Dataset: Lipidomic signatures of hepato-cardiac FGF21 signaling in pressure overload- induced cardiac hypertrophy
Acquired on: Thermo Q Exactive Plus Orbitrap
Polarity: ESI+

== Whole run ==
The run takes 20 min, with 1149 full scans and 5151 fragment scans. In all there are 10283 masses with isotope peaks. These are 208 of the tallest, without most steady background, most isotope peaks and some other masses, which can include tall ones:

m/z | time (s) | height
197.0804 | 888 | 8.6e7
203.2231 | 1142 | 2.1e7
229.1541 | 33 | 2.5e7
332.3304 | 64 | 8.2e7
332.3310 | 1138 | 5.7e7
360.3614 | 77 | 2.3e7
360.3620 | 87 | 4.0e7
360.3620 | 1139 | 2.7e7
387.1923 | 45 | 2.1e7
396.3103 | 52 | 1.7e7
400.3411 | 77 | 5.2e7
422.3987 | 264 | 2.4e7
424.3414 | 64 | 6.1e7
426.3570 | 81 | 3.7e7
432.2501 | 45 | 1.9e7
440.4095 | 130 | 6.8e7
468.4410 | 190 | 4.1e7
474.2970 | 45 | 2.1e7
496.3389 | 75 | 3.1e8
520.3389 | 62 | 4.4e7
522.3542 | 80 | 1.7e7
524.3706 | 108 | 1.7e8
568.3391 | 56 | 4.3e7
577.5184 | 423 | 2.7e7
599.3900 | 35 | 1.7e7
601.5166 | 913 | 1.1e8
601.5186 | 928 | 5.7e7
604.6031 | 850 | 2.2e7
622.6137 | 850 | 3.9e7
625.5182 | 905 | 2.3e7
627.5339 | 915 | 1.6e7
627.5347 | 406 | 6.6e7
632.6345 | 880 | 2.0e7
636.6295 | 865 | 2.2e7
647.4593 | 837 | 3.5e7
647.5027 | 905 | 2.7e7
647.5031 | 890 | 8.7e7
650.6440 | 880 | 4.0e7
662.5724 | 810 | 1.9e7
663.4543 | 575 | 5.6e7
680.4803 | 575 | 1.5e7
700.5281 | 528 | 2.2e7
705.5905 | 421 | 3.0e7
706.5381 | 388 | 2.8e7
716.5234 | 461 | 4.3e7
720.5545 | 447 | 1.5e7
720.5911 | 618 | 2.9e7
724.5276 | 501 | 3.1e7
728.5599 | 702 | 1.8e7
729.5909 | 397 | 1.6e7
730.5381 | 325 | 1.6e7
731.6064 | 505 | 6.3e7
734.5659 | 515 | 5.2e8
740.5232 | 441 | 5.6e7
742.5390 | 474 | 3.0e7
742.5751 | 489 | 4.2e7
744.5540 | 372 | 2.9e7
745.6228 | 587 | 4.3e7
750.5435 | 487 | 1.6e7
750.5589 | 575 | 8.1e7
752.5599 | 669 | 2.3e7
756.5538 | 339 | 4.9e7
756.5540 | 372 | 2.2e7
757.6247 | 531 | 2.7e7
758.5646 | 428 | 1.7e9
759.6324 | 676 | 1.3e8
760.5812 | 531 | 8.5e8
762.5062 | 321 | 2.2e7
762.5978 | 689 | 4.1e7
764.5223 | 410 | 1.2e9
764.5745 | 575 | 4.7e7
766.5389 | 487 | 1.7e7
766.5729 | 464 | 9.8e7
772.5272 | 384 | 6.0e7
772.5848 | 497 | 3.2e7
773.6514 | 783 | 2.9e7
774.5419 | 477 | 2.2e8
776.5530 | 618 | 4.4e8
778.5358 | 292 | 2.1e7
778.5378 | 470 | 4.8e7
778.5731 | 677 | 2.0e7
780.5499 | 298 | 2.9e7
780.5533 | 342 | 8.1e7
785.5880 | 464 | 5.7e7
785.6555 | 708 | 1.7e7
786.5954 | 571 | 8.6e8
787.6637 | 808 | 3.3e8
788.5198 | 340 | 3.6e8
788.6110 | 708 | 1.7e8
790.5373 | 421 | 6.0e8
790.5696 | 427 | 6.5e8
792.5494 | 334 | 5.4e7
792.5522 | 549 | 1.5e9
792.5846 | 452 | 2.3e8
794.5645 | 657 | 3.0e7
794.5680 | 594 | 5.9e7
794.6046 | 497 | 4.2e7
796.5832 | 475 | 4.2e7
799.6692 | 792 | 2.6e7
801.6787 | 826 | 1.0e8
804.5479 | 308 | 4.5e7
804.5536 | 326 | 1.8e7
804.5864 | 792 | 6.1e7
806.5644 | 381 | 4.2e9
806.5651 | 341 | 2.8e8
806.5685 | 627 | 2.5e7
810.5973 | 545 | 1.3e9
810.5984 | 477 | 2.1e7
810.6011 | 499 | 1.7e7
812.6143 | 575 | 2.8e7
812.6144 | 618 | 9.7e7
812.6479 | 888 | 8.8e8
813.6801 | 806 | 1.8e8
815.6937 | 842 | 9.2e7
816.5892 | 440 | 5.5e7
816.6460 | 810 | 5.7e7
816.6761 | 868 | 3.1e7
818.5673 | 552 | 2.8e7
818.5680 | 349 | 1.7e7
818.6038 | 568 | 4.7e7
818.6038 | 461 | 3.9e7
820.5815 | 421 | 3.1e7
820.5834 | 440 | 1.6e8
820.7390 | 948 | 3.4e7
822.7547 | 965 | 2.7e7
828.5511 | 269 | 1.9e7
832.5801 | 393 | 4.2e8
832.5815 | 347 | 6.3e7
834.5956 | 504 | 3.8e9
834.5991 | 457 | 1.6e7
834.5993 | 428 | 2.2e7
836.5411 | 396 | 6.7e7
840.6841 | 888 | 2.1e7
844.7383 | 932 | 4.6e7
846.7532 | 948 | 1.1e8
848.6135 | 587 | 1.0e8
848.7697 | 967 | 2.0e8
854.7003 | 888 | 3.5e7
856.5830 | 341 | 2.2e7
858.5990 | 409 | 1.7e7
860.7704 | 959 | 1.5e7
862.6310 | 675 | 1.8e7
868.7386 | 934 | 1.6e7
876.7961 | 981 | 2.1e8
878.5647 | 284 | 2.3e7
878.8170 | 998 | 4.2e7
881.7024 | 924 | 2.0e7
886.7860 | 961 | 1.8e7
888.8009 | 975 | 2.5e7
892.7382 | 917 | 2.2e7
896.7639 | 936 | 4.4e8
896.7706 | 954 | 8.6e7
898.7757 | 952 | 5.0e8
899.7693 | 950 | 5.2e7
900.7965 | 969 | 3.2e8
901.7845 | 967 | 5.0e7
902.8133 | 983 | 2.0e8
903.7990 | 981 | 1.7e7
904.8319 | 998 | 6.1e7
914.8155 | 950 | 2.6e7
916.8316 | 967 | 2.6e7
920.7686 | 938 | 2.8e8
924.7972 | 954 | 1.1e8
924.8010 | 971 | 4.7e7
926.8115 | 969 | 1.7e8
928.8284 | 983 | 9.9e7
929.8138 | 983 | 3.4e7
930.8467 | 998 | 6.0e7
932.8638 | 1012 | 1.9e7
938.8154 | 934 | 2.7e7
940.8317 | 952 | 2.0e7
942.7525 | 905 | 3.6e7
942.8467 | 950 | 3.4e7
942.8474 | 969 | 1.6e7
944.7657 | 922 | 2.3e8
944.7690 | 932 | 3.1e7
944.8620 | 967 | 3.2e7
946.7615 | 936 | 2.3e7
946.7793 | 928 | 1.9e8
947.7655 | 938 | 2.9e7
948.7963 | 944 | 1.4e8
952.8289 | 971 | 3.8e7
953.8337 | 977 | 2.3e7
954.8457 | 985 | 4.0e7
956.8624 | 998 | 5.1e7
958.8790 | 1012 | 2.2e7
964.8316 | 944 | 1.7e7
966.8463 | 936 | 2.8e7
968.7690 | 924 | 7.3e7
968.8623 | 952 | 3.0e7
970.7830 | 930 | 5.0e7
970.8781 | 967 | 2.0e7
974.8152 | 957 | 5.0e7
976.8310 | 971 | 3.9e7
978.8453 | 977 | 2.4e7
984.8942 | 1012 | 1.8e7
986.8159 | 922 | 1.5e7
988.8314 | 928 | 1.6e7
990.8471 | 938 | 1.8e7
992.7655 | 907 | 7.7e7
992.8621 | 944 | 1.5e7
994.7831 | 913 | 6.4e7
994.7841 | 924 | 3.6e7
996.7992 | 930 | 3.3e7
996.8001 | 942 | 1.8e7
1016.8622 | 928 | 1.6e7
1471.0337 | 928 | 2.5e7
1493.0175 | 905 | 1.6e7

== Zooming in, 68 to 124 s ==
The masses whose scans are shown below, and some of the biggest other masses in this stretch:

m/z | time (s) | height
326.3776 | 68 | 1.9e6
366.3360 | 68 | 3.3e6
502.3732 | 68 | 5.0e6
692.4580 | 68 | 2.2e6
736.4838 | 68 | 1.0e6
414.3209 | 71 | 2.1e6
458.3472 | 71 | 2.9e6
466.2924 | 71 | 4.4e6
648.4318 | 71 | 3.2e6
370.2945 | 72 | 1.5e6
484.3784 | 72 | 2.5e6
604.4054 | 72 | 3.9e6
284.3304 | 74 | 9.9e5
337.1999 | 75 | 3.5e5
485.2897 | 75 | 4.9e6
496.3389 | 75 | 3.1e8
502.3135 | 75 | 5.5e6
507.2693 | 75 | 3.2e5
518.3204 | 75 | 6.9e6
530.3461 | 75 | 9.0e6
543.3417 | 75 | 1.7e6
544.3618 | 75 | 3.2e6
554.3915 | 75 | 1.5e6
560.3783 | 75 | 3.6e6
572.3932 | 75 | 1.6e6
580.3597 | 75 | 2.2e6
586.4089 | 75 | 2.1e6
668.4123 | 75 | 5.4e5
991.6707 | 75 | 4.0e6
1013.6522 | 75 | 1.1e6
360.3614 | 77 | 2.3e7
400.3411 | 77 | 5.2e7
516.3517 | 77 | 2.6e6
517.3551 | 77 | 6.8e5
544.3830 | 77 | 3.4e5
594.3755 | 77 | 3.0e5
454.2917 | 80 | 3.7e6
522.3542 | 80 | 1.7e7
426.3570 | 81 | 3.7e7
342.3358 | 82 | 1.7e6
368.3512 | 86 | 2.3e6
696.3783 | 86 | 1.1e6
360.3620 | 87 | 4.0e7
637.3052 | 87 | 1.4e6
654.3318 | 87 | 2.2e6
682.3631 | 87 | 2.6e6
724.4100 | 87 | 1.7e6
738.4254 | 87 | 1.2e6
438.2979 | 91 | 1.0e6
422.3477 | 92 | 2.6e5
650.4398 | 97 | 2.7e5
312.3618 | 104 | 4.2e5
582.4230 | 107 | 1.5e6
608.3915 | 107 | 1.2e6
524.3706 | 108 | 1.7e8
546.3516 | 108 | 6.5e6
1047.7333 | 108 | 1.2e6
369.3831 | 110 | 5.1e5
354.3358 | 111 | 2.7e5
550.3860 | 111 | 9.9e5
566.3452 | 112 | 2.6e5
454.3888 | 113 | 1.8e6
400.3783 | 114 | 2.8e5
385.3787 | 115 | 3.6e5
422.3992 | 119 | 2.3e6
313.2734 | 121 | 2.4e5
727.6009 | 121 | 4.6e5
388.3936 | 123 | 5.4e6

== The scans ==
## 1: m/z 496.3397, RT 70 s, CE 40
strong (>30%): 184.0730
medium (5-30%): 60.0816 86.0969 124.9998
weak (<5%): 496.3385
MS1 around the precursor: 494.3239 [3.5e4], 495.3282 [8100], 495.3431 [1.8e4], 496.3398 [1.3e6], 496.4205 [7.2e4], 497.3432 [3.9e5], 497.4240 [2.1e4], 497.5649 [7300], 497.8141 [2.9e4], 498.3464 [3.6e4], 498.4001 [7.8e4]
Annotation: Level 3: LPC 16:0 | C24H50NO7P | [M+H]+.
Peak formulas, by exact mass: 60.0816 C3H10N+ | 86.0969 C5H12N+ | 124.9998 C2H6O4P+ | 184.0730 C5H15NO4P+ | 496.3385 precursor

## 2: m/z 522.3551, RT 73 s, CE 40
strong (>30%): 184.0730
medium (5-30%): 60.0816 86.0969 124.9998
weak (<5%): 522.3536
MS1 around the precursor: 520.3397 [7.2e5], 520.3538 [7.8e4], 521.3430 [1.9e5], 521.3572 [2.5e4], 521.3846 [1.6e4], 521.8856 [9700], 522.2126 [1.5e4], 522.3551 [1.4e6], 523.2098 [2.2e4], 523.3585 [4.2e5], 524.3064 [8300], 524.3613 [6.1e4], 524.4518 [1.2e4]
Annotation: Level 3: LPC 18:1 | C26H52NO7P | [M+H]+. The chain is known only by its carbons and double bonds.
Peak formulas, by exact mass: 60.0816 C3H10N+ | 86.0969 C5H12N+ | 124.9998 C2H6O4P+ | 184.0730 C5H15NO4P+ | 522.3536 precursor

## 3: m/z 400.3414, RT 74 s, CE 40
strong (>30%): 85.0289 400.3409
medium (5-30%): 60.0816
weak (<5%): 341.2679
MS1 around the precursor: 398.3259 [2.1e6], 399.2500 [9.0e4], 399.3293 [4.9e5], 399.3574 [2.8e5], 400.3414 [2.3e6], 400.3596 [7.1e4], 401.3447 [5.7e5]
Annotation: Composition C23H46NO4+; not identified further. Likely class: Fatty Acyls.
Peak formulas, by exact mass: 60.0816 C3H10N+ | 85.0289 C4H5O2+ | 341.2679 C20H37O4+ (loss of C3H9N) | 400.3409 precursor

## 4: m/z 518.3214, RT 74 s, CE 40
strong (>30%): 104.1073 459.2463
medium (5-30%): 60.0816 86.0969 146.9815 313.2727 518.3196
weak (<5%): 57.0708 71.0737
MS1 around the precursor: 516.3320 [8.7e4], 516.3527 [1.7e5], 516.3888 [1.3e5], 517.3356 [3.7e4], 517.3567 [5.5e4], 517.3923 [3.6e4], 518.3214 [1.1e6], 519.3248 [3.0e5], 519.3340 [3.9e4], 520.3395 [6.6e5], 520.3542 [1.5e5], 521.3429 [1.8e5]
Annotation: Appears at about the same time as scan 1, and the two masses fit one molecule, C24H50NO7P, as [M+H]+ there and [M+Na]+ here. [M+Na]+ of LPC 16:0, C24H50NO7P; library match, given at the level the spectrum supports. The spectrum gives chain length, not branching or attachment site.
Peak formulas, by exact mass: 86.0969 C5H12N+ | 104.1073 C5H14NO+ | 146.9815 C2H5NaO4P+ | 518.3196 precursor

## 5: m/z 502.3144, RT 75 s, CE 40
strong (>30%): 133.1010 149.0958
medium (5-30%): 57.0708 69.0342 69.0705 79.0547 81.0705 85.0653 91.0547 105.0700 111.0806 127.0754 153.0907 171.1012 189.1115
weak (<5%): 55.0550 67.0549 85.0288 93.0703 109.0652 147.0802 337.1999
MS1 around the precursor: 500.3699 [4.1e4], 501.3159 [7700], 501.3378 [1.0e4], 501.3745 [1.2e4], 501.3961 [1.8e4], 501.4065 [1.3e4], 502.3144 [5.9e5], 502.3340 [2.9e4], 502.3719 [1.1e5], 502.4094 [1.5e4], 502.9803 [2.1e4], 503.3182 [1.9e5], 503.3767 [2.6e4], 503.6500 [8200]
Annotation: C29H40O6, [M+NH4]+: CCCc1ccc(C2OC(C(O)CO)C3OC(c4ccc(CCC)cc4)OC(CCC)C3O2)cc1 or an isomer (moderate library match).
Peak formulas, by exact mass: 79.0547 C6H7+ | 85.0653 C5H9O+ | 91.0547 C7H7+ | 105.0700 C8H9+ | 109.0652 C7H9O+ | 133.1010 C10H13+ | 147.0802 C10H11O+ | 149.0958 C10H13O+ | 153.0907 C9H13O2+ | 171.1012 C9H15O3+

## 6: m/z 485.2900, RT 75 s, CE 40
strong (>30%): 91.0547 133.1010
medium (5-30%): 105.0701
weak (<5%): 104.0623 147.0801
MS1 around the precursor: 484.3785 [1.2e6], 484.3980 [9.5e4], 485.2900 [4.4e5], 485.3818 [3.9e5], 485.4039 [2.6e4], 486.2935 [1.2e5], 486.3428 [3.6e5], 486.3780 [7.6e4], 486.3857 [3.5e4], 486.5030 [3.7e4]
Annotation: C29H40O6, [M+H]+: CCCc1ccc(C2OC(C(O)CO)C3OC(c4ccc(CCC)cc4)OC(CCC)C3O2)cc1 or an isomer (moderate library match).
Peak formulas, by exact mass: 91.0547 C7H7+ | 105.0701 C8H9+ | 133.1010 C10H13+ | 147.0801 C10H11O+

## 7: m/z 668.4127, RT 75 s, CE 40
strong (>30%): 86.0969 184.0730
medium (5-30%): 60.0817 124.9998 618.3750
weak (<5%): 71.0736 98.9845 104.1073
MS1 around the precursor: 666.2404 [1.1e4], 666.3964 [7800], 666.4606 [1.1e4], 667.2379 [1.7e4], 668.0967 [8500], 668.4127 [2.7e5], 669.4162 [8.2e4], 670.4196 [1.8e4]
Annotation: Ranked ion formulas (unconfirmed): C32H63NO11P+, score 0.63. The first would be C32H62NO11P as [M+H]+. If C32H63NO11P+: fragments: 618.3750 C31H57NO9P+, 184.0730 C5H15NO4P+, 124.9998 C2H6O4P+, 86.0969 C5H12N+, 60.0817 C3H10N+. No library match.

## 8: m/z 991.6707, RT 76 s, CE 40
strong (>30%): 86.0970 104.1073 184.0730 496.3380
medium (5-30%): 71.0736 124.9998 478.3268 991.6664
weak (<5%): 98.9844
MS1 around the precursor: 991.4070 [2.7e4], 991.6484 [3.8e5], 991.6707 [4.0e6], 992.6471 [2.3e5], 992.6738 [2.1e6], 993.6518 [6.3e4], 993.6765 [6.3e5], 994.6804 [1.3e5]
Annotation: Comes out with scan 1, and the two masses fit one molecule, C24H50NO7P, as [M+H]+ there and [2M+H]+ here. That would make the ion C48H101N2O14P2+.
Peak formulas, by exact mass: 86.0970 C5H12N+ | 104.1073 C5H14NO+ | 124.9998 C2H6O4P+ | 184.0730 C5H15NO4P+ | 991.6664 precursor

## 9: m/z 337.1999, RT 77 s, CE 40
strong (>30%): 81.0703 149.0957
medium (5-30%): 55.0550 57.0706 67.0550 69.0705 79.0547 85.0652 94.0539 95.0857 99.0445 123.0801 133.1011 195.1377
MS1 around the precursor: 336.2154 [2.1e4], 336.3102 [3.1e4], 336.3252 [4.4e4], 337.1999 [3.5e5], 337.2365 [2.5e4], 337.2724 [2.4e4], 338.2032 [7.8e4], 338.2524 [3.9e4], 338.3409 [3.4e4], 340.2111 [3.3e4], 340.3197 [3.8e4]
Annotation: Ion C19H29O5+, likely [M+H]+ of C19H28O5; structure open. This scan alone may not settle the call.
Peak formulas, by exact mass: 55.0550 C4H7+ | 57.0706 C4H9+ | 67.0550 C5H7+ | 69.0705 C5H9+ | 79.0547 C6H7+ | 81.0703 C6H9+ | 85.0652 C5H9O+ | 95.0857 C7H11+ | 99.0445 C5H7O2+ | 123.0801 C8H11O+ | 133.1011 C10H13+ | 149.0957 C10H13O+ | 195.1377 C12H19O2+

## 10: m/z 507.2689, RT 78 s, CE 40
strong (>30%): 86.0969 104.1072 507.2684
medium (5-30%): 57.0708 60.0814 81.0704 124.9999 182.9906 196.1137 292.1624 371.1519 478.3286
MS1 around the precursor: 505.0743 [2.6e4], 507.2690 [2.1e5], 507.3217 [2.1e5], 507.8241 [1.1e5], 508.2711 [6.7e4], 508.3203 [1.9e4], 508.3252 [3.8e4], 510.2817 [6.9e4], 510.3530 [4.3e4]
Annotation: Appears at about the same time as scan 5, and together they fit one molecule, C29H40O6, as [M+NH4]+ there and [M+Na]+ here. From this scan alone: Fragments with one fitting formula: 104.1072 C5H14NO+, 86.0969 C5H12N+, 81.0704 C6H9+, 60.0814 C3H10N+, 57.0708 C4H9+. Possible markers: 104.1072 (choline), 86.0969 (leucine or isoleucine immonium). Formula: undetermined. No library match.

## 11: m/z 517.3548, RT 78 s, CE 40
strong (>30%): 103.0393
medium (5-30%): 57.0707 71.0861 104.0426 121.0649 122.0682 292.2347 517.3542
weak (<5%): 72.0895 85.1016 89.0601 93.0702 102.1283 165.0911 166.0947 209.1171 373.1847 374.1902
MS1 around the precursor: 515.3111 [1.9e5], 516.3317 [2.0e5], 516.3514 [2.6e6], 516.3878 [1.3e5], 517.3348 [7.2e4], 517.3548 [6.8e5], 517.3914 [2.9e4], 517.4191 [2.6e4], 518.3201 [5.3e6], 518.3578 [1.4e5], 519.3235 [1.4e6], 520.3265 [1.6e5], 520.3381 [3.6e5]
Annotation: Ion C27H50NO8+, likely [M+NH4]+ of C27H46O8; structure open. What was isolated is the M+1 isotope of that ion.

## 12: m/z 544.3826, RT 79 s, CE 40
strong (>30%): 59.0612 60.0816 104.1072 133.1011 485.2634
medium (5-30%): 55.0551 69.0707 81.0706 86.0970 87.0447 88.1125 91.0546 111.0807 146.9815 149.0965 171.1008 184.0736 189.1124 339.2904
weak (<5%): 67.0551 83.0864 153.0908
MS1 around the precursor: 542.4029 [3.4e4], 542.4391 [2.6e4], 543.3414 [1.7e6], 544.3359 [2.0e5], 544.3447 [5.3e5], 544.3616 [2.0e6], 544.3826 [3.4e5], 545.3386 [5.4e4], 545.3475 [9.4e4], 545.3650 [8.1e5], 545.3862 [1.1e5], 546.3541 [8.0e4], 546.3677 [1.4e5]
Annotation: Fragments with one fitting formula: 133.1011 C10H13+, 104.1072 C5H14NO+, 91.0546 C7H7+, 88.1125 C5H14N+, 87.0447 C4H7O2+, 86.0970 C5H12N+, 81.0706 C6H9+, 69.0707 C5H9+, 60.0816 C3H10N+, 59.0612 C2H7N2+, 55.0551 C4H7+. Possible markers: 104.1072 (choline). Formula: undetermined. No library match. The spectrum may be mixed.

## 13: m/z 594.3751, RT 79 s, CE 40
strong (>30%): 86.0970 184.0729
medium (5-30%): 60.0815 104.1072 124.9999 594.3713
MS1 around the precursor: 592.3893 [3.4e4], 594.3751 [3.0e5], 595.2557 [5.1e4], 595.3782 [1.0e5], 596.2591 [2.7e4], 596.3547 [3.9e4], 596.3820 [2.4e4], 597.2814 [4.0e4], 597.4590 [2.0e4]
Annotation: Probably PC 21:1;O, C29H57NO9P, as [M]+.
Peak formulas, by exact mass: 60.0815 C3H10N+ | 86.0970 C5H12N+ | 104.1072 C5H14NO+ | 124.9999 C2H6O4P+ | 184.0729 C5H15NO4P+ | 594.3713 precursor

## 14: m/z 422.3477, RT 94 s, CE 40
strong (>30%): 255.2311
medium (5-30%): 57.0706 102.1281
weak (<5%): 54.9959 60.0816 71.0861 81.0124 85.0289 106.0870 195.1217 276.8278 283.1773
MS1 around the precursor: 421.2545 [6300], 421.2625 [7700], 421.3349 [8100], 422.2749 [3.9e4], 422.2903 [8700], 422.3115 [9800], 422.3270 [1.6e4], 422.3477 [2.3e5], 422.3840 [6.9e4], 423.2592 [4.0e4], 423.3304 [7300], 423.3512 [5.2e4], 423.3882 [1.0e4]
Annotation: Composition C22H48NO6+; not identified further. Some main peaks are unassigned, so the spectrum may be mixed.

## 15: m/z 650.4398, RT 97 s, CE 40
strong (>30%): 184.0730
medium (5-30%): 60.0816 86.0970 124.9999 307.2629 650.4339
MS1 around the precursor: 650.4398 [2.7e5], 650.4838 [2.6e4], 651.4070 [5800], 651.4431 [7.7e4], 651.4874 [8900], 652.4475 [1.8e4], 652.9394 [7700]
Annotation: Probably PC 25:1;O, C33H65NO9P, as [M]+.
Peak formulas, by exact mass: 60.0816 C3H10N+ | 86.0970 C5H12N+ | 124.9999 C2H6O4P+ | 184.0730 C5H15NO4P+ | 307.2629 C20H35O2+ | 650.4339 precursor

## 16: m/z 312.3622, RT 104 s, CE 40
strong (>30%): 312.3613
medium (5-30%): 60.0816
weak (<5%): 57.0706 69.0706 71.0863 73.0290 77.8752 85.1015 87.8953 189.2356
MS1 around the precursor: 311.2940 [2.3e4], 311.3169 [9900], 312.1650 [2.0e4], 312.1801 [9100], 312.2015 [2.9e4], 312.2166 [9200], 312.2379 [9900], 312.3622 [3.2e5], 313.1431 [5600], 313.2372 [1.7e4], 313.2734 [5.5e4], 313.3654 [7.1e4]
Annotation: Likely trimethyl(octadecyl)azanium, CCCCCCCCCCCCCCCCCC[N+](C)(C)C or a close isomer (C21H46N, [M]+).
Peak formulas, by exact mass: 57.0706 C4H9+ | 60.0816 C3H10N+ | 69.0706 C5H9+ | 71.0863 C5H11+ | 85.1015 C6H13+ | 312.3613 precursor

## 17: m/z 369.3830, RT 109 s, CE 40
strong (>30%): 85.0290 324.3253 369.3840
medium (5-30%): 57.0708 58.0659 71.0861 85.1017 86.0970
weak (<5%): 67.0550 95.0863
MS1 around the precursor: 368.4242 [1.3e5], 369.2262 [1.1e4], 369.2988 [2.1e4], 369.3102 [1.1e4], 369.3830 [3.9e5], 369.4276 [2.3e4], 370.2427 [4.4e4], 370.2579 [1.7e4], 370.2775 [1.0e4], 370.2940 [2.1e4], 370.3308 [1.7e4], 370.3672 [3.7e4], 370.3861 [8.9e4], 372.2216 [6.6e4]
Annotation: [M+H]+ of C23H48N2O; a weak lead is Stearamidopropyl dimethylamine, CCCCCCCCCCCCCCCCCC(=O)NCCCN(C)C or something close to it. This scan alone may not settle the call.
Peak formulas, by exact mass: 57.0708 C4H9+ | 58.0659 C3H8N+ | 71.0861 C5H11+ | 85.1017 C6H13+ | 86.0970 C5H12N+ | 95.0863 C7H11+ | 324.3253 C21H42NO+ (loss of C2H7N) | 369.3840 precursor

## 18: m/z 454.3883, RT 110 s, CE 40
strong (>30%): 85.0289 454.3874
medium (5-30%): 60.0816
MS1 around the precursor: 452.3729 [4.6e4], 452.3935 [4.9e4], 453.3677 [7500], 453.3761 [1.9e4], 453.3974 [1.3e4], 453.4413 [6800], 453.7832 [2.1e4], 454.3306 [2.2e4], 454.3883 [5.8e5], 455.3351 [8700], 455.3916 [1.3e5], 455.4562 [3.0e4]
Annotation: Lipid: CAR 20:1 (C27H51NO4, [M+H]+).
Peak formulas, by exact mass: 60.0816 C3H10N+ | 85.0289 C4H5O2+ | 454.3874 precursor

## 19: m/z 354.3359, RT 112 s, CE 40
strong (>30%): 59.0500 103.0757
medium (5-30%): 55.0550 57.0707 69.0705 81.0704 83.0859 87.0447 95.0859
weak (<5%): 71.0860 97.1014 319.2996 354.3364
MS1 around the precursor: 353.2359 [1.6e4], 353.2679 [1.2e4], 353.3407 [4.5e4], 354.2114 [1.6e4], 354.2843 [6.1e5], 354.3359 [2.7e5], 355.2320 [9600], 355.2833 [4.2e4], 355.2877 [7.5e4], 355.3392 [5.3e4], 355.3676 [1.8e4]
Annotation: Ion formula probably C22H44NO2+. The spectrum may be mixed.
Peak formulas, by exact mass: 55.0550 C4H7+ | 57.0707 C4H9+ | 59.0500 C3H7O+ | 69.0705 C5H9+ | 81.0704 C6H9+ | 83.0859 C6H11+ | 87.0447 C4H7O2+ | 95.0859 C7H11+ | 103.0757 C5H11O2+ | 354.3364 precursor

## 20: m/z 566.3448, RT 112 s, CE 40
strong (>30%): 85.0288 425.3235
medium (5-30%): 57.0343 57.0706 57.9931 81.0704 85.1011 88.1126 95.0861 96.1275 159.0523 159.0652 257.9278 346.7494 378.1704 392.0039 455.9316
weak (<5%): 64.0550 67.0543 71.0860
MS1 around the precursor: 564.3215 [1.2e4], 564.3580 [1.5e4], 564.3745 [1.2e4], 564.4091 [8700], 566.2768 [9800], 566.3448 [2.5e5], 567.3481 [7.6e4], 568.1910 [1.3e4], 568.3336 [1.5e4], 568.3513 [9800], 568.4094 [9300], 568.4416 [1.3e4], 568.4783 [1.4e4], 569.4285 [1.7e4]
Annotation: Composition C27H53NO9P+; not identified further.

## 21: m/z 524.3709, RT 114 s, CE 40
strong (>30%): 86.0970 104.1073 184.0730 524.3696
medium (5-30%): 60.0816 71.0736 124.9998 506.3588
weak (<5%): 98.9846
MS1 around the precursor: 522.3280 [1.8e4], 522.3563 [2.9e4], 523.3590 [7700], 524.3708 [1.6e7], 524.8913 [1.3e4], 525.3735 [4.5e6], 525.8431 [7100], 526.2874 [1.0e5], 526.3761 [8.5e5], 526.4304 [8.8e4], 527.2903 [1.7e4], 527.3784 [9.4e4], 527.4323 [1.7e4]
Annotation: LPC 18:0, C26H54NO7P, [M+H]+; lysophosphatidylcholine by its class-specific fragments. The spectrum gives chain length, not branching or attachment site.
Peak formulas, by exact mass: 60.0816 C3H10N+ | 86.0970 C5H12N+ | 104.1073 C5H14NO+ | 124.9998 C2H6O4P+ | 184.0730 C5H15NO4P+ | 524.3696 precursor

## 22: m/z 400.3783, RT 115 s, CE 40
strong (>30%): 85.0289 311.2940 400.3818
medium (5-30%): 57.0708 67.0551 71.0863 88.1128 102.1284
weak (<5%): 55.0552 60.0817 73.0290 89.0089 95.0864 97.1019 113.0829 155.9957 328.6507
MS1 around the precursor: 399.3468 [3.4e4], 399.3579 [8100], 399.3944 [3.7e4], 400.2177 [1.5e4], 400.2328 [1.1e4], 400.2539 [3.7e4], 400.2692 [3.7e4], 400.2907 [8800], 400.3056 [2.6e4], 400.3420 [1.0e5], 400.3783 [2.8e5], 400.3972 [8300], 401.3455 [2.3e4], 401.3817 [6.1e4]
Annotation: Ion C24H50NO3+, likely [M]+ of C24H50NO3; structure open.
Candidates for C24H50NO3 [M]+, with the chance of each: 0.43 2-hydroxyethyl-dimethyl-(2-octadecanoyloxyethyl)azanium, CCCCCCCCCCCCCCCCCC(=O)OCC[N+](C)(C)CCO | 0.57 none of these
Peak formulas, by exact mass: 57.0708 C4H9+ | 60.0817 C3H10N+ | 67.0551 C5H7+ | 71.0863 C5H11+ | 73.0290 C3H5O2+ | 85.0289 C4H5O2+ | 88.1128 C5H14N+ | 95.0864 C7H11+ | 97.1019 C7H13+ | 102.1284 C6H16N+ | 311.2940 C20H39O2+ (loss of C4H11NO) | 400.3818 precursor

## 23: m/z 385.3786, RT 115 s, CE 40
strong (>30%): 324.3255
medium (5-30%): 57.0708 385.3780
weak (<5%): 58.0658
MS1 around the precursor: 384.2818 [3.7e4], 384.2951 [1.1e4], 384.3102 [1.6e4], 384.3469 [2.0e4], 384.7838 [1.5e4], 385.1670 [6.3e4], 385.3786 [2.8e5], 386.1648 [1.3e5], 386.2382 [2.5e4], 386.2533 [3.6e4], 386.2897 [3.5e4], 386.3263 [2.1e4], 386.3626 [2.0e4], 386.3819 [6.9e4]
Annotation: [M+H]+ of C23H48N2O2; a weak lead is N,N-dimethyl-3-(octadecanoylamino)propan-1-amine oxide, CCCCCCCCCCCCCCCCCC(=O)NCCC[N+](C)(C)[O-] or something close to it.
Peak formulas, by exact mass: 57.0708 C4H9+ | 324.3255 C21H42NO+ (loss of C2H7NO) | 385.3780 precursor

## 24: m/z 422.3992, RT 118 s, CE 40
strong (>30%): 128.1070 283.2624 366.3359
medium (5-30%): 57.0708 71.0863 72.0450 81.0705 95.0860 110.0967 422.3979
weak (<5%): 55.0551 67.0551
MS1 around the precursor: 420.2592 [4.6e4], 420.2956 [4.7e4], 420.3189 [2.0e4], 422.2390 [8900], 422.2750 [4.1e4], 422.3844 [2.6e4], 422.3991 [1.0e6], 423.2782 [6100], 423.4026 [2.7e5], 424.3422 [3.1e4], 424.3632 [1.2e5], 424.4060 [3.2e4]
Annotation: Ion formula probably C27H52NO2+.
Peak formulas, by exact mass: 55.0551 C4H7+ | 57.0708 C4H9+ | 71.0863 C5H11+ | 72.0450 C3H6NO+ | 81.0705 C6H9+ | 95.0860 C7H11+ | 110.0967 C7H12N+ | 128.1070 C7H14NO+ | 283.2624 C18H35O2+ | 366.3359 C23H44NO2+ (loss of C4H8) | 422.3979 precursor

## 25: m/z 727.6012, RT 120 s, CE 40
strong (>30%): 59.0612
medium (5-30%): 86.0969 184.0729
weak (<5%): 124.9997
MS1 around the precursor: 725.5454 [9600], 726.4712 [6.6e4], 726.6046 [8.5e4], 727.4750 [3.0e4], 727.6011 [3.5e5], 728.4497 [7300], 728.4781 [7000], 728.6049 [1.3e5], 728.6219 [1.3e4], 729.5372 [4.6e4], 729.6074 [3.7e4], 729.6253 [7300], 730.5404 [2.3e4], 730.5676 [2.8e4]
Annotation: Fragments with one fitting formula: 86.0969 C5H12N+, 59.0612 C2H7N2+. Formula: undetermined. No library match.

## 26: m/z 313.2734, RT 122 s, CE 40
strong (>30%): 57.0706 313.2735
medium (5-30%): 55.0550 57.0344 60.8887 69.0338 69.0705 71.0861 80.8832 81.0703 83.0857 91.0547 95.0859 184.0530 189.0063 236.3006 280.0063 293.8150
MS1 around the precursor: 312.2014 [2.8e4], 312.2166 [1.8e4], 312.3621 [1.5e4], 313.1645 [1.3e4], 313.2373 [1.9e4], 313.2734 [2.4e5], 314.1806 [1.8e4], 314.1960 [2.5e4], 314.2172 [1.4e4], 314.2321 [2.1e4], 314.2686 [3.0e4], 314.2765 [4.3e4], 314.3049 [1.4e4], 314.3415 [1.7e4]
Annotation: Composition C19H37O3+; not identified further.
Peak formulas, by exact mass: 55.0550 C4H7+ | 57.0344 C3H5O+ | 57.0706 C4H9+ | 69.0338 C4H5O+ | 69.0705 C5H9+ | 71.0861 C5H11+ | 81.0703 C6H9+ | 83.0857 C6H11+ | 91.0547 C7H7+ | 95.0859 C7H11+ | 313.2735 precursor

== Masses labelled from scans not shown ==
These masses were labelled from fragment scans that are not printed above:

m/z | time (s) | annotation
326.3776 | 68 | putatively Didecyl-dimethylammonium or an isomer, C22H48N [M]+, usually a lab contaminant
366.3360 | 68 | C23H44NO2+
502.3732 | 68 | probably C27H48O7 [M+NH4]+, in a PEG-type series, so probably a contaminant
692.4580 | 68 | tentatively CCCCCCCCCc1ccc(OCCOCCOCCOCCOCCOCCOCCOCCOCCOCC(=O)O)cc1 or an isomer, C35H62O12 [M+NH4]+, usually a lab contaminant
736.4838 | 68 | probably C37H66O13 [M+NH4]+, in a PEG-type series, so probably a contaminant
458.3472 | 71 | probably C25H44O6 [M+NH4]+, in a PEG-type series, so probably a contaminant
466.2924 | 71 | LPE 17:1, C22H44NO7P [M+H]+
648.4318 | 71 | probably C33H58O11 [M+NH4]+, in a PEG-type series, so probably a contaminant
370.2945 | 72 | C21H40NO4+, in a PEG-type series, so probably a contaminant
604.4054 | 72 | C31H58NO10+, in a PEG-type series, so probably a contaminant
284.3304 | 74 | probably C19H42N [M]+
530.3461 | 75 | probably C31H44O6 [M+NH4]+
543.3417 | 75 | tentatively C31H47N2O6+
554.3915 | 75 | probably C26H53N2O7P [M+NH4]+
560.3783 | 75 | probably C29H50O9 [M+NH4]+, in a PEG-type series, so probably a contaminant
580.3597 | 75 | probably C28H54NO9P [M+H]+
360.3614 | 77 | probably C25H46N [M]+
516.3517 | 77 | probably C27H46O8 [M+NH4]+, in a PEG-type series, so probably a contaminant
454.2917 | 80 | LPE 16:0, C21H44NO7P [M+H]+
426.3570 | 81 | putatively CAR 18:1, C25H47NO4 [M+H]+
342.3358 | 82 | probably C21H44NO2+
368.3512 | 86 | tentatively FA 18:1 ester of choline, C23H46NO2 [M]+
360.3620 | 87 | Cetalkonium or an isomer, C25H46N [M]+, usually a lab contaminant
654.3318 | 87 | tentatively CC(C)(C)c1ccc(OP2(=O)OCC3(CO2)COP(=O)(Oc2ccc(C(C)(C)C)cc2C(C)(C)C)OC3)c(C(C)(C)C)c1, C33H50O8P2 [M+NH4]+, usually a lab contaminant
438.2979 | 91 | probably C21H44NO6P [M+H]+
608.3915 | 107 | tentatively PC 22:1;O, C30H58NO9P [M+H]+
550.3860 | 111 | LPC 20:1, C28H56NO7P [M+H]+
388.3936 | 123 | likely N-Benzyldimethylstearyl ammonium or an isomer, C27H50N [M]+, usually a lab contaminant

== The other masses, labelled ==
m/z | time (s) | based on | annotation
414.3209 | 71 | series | probably a PEG-type polymer or detergent, one of a series 44.026 Da apart in neutral mass
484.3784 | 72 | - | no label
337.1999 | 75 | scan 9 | probably C19H28O5 [M+H]+
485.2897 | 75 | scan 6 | tentatively CCCc1ccc(C2OC(C(O)CO)C3OC(c4ccc(CCC)cc4)OC(CCC)C3O2)cc1 or an isomer, C29H40O6 [M+H]+
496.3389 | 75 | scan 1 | LPC 16:0, C24H50NO7P [M+H]+
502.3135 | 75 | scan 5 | tentatively CCCc1ccc(C2OC(C(O)CO)C3OC(c4ccc(CCC)cc4)OC(CCC)C3O2)cc1 or an isomer, C29H40O6 [M+NH4]+
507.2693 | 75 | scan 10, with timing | probably [M+Na]+ of the molecule that gives 502.3135 (C29H40O6)
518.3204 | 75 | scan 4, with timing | probably [M+Na]+ of the molecule that gives 496.3389 (LPC 16:0)
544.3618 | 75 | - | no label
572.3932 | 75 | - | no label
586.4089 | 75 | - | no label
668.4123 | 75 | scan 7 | no label
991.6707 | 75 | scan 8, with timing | probably [2M+H]+ of the molecule that gives 496.3389 (LPC 16:0)
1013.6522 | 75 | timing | probably [2M+Na]+ of the molecule that gives 496.3389 (LPC 16:0)
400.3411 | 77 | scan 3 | C23H46NO4+
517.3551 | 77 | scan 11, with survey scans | probably an isotope peak of 516.3517
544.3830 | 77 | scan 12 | no label
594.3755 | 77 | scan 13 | likely PC 21:1;O, C29H57NO9P [M]+
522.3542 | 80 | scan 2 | LPC 18:1, C26H52NO7P [M+H]+
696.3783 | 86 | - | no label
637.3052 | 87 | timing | probably [M+H]+ of the molecule that gives 654.3318 (C33H50O8P2), usually a lab contaminant
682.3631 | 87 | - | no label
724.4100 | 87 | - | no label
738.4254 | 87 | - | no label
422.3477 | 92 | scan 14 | probably C22H48NO6+ (the spectrum may be mixed)
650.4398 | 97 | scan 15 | likely PC 25:1;O, C33H65NO9P [M]+
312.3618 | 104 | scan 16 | likely trimethyl(octadecyl)azanium or an isomer, C21H46N [M]+, usually a lab contaminant
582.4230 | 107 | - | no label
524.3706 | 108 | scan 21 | LPC 18:0, C26H54NO7P [M+H]+
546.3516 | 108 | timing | probably [M+Na]+ of the molecule that gives 524.3706 (LPC 18:0)
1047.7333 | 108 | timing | probably [2M+H]+ of the molecule that gives 524.3706 (LPC 18:0)
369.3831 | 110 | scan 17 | tentatively Stearamidopropyl dimethylamine or an isomer, C23H48N2O [M+H]+, usually a lab contaminant
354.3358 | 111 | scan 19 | tentatively C22H44NO2+ (the spectrum may be mixed)
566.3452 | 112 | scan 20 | probably C27H53NO9P+
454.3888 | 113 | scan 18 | CAR 20:1, C27H51NO4 [M+H]+
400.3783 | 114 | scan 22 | probably C24H50NO3 [M]+
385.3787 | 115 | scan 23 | tentatively N,N-dimethyl-3-(octadecanoylamino)propan-1-amine oxide or an isomer, C23H48N2O2 [M+H]+, usually a lab contaminant
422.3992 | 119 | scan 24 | tentatively C27H52NO2+
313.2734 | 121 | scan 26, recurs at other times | C19H37O3+ (perhaps background, or a peak's tail)
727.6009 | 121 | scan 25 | no label

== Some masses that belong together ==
- At 75 s, 4 masses probably come from one molecule, LPC 16:0 (C24H50NO7P): 496.3389 [M+H]+, 518.3204 [M+Na]+, 991.6707 [2M+H]+ and 1013.6522 [2M+Na]+.
- At 75 s, 2 masses probably come from one molecule, tentatively CCCc1ccc(C2OC(C(O)CO)C3OC(c4ccc(CCC)cc4)OC(CCC)C3O2)cc1 or an isomer (C29H40O6): 502.3135 [M+NH4]+ and 507.2693 [M+Na]+.
- At 87 s, 2 masses probably come from one molecule, tentatively CC(C)(C)c1ccc(OP2(=O)OCC3(CO2)COP(=O)(Oc2ccc(C(C)(C)C)cc2C(C)(C)C)OC3)c(C(C)(C)C)c1 (C33H50O8P2), usually a lab contaminant: 654.3318 [M+NH4]+ and 637.3052 [M+H]+.
- At 108 s, 3 masses probably come from one molecule, LPC 18:0 (C26H54NO7P): 524.3706 [M+H]+, 546.3516 [M+Na]+ and 1047.7333 [2M+H]+.